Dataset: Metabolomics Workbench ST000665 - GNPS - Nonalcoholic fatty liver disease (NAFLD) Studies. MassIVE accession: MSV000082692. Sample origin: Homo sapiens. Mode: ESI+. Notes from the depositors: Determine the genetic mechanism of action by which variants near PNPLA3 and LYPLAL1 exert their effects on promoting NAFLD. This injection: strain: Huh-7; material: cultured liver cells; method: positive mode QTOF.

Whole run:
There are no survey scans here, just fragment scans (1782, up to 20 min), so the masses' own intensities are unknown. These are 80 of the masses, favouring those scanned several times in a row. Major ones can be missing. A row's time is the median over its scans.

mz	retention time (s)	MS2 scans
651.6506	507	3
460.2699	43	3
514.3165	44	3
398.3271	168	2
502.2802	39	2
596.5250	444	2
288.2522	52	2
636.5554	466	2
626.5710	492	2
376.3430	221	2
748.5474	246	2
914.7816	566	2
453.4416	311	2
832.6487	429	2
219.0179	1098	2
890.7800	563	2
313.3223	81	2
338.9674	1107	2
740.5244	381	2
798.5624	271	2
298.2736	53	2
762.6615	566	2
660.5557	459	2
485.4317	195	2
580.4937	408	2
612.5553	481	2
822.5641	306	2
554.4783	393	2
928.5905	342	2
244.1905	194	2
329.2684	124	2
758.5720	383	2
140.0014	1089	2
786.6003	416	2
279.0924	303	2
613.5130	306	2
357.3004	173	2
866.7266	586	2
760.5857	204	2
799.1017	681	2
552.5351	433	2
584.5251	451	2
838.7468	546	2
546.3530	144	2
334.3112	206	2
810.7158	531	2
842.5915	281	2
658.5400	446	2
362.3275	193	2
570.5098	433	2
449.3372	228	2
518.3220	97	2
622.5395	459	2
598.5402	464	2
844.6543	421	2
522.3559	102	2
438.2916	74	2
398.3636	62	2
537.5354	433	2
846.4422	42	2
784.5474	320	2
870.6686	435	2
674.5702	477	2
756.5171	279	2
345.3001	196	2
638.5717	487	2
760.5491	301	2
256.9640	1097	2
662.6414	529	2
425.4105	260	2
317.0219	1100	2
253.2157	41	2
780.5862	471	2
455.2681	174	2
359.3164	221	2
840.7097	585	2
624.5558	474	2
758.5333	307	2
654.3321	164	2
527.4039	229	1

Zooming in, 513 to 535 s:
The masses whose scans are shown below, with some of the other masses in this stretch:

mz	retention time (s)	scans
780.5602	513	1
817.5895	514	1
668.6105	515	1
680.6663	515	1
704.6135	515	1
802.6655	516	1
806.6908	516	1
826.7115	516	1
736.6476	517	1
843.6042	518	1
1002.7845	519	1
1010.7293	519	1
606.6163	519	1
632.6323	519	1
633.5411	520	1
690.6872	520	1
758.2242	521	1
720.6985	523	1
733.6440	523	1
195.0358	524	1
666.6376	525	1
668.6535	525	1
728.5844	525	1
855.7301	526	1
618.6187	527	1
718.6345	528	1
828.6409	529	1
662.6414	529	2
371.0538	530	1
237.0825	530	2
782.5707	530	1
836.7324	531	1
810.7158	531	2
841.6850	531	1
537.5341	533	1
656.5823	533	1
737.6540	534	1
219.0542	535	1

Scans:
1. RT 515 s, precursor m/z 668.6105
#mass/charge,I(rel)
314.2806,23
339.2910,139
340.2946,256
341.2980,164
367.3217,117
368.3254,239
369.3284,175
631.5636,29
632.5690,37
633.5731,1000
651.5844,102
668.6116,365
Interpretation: The ion is C41H80NO5+. Estimated probability 0.96. Class: Glycerolipids. The selected precursor is its M+2 isotope peak.

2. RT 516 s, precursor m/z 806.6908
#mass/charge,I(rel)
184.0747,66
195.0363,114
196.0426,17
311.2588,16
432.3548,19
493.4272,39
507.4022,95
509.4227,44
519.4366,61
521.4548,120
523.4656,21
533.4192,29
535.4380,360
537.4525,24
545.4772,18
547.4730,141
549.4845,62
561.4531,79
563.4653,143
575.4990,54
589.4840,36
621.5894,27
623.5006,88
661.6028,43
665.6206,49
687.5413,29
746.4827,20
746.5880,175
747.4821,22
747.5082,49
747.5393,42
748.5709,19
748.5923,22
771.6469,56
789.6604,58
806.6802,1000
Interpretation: Best ion formula, uncertain: C49H92NO7+.
Peaks:
  m/z 311.2588 C19H35O3+
  m/z 493.4272 C31H57O4+
  m/z 509.4227 C31H57O5+
  m/z 521.4548 C33H61O4+
  m/z 533.4192 C33H57O5+
  m/z 535.4380 C33H59O5+
  m/z 537.4525 C33H61O5+
  m/z 545.4772 C32H65O6+
  m/z 547.4730 C35H63O4+
  m/z 561.4531 C35H61O5+
  m/z 563.4653 C35H63O5+
  m/z 589.4840 C37H65O5+
  m/z 665.6206 C46H81O2+
  m/z 771.6469 C49H87O6+ (H2O + NH3 lost)
  m/z 789.6604 C49H89O7+ (NH3 lost)
  m/z 806.6802 C49H92NO7+ precursor

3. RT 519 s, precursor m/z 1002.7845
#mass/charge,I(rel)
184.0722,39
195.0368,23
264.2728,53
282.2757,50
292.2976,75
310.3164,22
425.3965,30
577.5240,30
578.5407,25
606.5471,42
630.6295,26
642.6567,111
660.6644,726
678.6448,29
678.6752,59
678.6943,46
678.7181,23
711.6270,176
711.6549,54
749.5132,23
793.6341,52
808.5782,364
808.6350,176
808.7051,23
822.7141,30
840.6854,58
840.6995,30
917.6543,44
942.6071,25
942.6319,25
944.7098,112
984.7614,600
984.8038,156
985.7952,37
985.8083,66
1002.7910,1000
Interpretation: C56H108NO13+; most likely C56H107NO13 as [M+H]+. No structure assigned. Estimated probability 0.78. Class: Sphingolipids.
Peaks:
  m/z 577.5240 C37H69O4+
  m/z 606.5471 C38H72NO4+
  m/z 642.6567 C44H84NO+
  m/z 660.6644 C44H86NO2+
  m/z 678.6752 C44H88NO3+
  m/z 711.6549 C44H87O6+
  m/z 808.5782 C42H82NO13+ (C14H26 lost)
  m/z 840.6995 C49H94NO9+ (C7H14O4 lost)
  m/z 944.7098 C52H98NO13+ (C4H10 lost)
  m/z 1002.7910 C56H108NO13+ precursor

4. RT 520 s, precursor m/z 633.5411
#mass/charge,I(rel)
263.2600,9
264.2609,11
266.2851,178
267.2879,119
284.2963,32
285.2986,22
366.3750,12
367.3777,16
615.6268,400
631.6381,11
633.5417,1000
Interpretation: Best ion formula, uncertain: C38H74NaO5+. Another ion of the same compound would help confirm this.

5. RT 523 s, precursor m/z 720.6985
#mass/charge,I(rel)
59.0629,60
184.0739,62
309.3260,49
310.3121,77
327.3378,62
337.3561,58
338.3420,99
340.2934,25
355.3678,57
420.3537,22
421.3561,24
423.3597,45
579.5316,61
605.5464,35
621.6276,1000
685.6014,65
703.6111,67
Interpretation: Candidate ion formulas, none certain: C45H90N3O3+ 0.36.

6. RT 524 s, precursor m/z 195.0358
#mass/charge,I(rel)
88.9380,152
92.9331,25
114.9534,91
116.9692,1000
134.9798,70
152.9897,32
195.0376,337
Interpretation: Reads as inorganic or metal-containing ion. Estimated probability 0.80.

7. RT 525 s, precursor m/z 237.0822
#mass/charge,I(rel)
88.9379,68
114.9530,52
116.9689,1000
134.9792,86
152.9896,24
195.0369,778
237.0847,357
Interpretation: Reads as inorganic or metal-containing ion. Estimated probability 0.93.

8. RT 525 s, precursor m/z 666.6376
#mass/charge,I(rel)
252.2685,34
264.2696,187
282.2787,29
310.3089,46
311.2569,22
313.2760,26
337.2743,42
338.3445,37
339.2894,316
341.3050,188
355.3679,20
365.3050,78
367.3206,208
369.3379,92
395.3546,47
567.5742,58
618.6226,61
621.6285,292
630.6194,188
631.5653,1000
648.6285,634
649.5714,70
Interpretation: Best ion formula, uncertain: C42H84NO4+. Estimated probability 0.83.
Peaks:
  m/z 264.2696 C18H34N+
  m/z 337.2743 C21H37O3+
  m/z 339.2894 C21H39O3+
  m/z 341.3050 C21H41O3+
  m/z 365.3050 C23H41O3+
  m/z 367.3206 C23H43O3+
  m/z 369.3379 C23H45O3+
  m/z 395.3546 C25H47O3+
  m/z 567.5742 C37H75O3+ (C5H9NO lost)
  m/z 618.6226 C41H80NO2+ (CH4O2 lost)
  m/z 630.6194 C42H80NO2+ (2 H2O lost)
  m/z 648.6285 C42H82NO3+ (H2O lost)

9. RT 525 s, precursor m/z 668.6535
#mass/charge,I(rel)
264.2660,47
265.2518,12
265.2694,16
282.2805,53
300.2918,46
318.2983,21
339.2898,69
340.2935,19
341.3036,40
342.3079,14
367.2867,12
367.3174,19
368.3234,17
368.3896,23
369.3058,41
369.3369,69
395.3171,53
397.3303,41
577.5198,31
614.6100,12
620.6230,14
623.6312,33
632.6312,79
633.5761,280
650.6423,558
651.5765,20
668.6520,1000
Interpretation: Losses from the precursor: H2O to 650.6423, 2 H2O to 632.6312.

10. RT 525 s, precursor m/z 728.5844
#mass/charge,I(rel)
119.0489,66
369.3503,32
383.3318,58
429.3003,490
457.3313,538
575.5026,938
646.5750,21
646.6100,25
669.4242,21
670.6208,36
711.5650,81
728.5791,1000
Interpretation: Best ion formula, uncertain: C45H78NO6+.
Peaks:
  m/z 119.0489 C8H7O+
  m/z 383.3318 C27H43O+
  m/z 429.3003 C27H41O4+
  m/z 457.3313 C29H45O4+
  m/z 575.5026 C37H67O4+ (C8H11NO2 lost)
  m/z 728.5791 C45H78NO6+ precursor

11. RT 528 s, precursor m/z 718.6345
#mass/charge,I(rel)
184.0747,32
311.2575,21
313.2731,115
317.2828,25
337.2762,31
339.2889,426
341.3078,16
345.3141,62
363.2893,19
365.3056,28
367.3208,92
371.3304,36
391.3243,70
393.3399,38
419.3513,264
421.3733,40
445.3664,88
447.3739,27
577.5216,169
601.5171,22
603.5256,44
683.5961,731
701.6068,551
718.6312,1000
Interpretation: DG 42:4, C45H80O5, [M+NH4]+; diacylglycerol by its class-specific fragments.
Peaks:
  m/z 313.2731 C19H37O3+
  m/z 337.2762 C21H37O3+
  m/z 339.2889 C21H39O3+
  m/z 345.3141 C24H41O+
  m/z 367.3208 C23H43O3+
  m/z 371.3304 C26H43O+
  m/z 419.3513 C27H47O3+
  m/z 445.3664 C29H49O3+
  m/z 577.5216 C37H69O4+ (C8H15NO lost)
  m/z 683.5961 C45H79O4+ (H2O + NH3 lost)
  m/z 701.6068 C45H81O5+ (NH3 lost)
  m/z 718.6312 C45H84NO5+ precursor

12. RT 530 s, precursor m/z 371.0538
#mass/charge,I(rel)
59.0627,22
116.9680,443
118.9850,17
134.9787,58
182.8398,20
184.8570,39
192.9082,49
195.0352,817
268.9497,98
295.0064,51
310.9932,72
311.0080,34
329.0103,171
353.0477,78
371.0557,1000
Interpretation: Reads as metal adduct ion. Estimated probability 0.78.

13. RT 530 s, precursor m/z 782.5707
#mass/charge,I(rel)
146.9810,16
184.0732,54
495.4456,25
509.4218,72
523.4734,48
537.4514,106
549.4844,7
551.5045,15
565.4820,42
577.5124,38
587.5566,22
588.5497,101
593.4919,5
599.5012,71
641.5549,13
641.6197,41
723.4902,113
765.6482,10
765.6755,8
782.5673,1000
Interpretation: Best ion formula, uncertain: C44H81NO8P+. Estimated probability 0.71.
Peaks:
  m/z 184.0732 C5H15NO4P+
  m/z 509.4218 C31H57O5+
  m/z 523.4734 C33H63O4+
  m/z 537.4514 C33H61O5+
  m/z 551.5045 C35H67O4+
  m/z 565.4820 C35H65O5+
  m/z 593.4919 C33H70O6P+ (C11H11NO2 lost)
  m/z 641.5549 C42H73O4+ (C2H8NO4P lost)
  m/z 782.5673 C44H81NO8P+ precursor

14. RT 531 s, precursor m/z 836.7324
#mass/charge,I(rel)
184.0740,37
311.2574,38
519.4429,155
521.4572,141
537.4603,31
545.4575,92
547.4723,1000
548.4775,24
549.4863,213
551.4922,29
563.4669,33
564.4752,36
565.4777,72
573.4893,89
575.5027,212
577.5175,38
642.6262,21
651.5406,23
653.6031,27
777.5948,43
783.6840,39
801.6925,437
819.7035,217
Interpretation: Best ion formula, uncertain: C51H98NO7+.
Peaks:
  m/z 519.4429 C33H59O4+
  m/z 521.4572 C33H61O4+
  m/z 547.4723 C35H63O4+
  m/z 549.4863 C35H65O4+
  m/z 575.5027 C37H67O4+

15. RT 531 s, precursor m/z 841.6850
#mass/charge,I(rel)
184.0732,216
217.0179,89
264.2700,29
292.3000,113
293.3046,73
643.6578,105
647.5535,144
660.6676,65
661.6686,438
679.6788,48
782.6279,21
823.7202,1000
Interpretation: Best ion formula, uncertain: C51H94NaO7+. Another ion of the same compound would help confirm this.

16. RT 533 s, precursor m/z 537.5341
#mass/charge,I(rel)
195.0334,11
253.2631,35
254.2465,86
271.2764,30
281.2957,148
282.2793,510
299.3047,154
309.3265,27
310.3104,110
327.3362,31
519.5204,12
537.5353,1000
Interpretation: C34H69N2O2+; most likely C34H68N2O2 as [M+H]+. No structure assigned. Estimated probability 0.99. Class: Fatty Acyls.
Peaks:
  m/z 253.2631 C16H33N2+
  m/z 271.2764 C16H35N2O+
  m/z 281.2957 C18H37N2+
  m/z 282.2793 C18H36NO+
  m/z 299.3047 C18H39N2O+
  m/z 309.3265 C20H41N2+
  m/z 310.3104 C20H40NO+
  m/z 327.3362 C20H43N2O+
  m/z 537.5353 C34H69N2O2+ precursor

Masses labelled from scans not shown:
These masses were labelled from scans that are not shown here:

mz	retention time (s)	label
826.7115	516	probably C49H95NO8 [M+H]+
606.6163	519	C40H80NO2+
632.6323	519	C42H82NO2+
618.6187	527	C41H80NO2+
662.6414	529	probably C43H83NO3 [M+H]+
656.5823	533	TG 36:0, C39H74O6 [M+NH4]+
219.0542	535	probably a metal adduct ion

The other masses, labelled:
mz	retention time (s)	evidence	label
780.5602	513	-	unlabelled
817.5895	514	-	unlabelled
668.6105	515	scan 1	perhaps an isotope peak of C41H80NO5+
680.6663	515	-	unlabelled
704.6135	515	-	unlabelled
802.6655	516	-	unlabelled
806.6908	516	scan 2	tentatively C49H92NO7+
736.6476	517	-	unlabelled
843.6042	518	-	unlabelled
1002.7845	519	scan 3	probably C56H107NO13 [M+H]+
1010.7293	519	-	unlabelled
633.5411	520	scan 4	tentatively C38H74NaO5+
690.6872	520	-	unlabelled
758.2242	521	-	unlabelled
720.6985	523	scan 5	unlabelled
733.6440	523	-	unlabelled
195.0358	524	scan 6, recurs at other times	probably an inorganic or metal-containing ion (perhaps background, or a peak's tail)
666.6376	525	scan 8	tentatively C42H84NO4+
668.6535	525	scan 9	unlabelled
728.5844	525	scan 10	tentatively C45H78NO6+
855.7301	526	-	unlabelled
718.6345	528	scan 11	DG 42:4, C45H80O5 [M+NH4]+
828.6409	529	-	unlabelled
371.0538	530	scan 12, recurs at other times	probably a metal adduct ion (perhaps background, or a peak's tail)
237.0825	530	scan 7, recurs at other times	probably an inorganic or metal-containing ion (perhaps background, or a peak's tail)
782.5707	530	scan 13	tentatively C44H81NO8P+
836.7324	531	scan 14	tentatively C51H98NO7+
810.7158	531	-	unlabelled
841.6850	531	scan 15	tentatively C51H94NaO7+
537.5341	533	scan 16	probably C34H68N2O2 [M+H]+
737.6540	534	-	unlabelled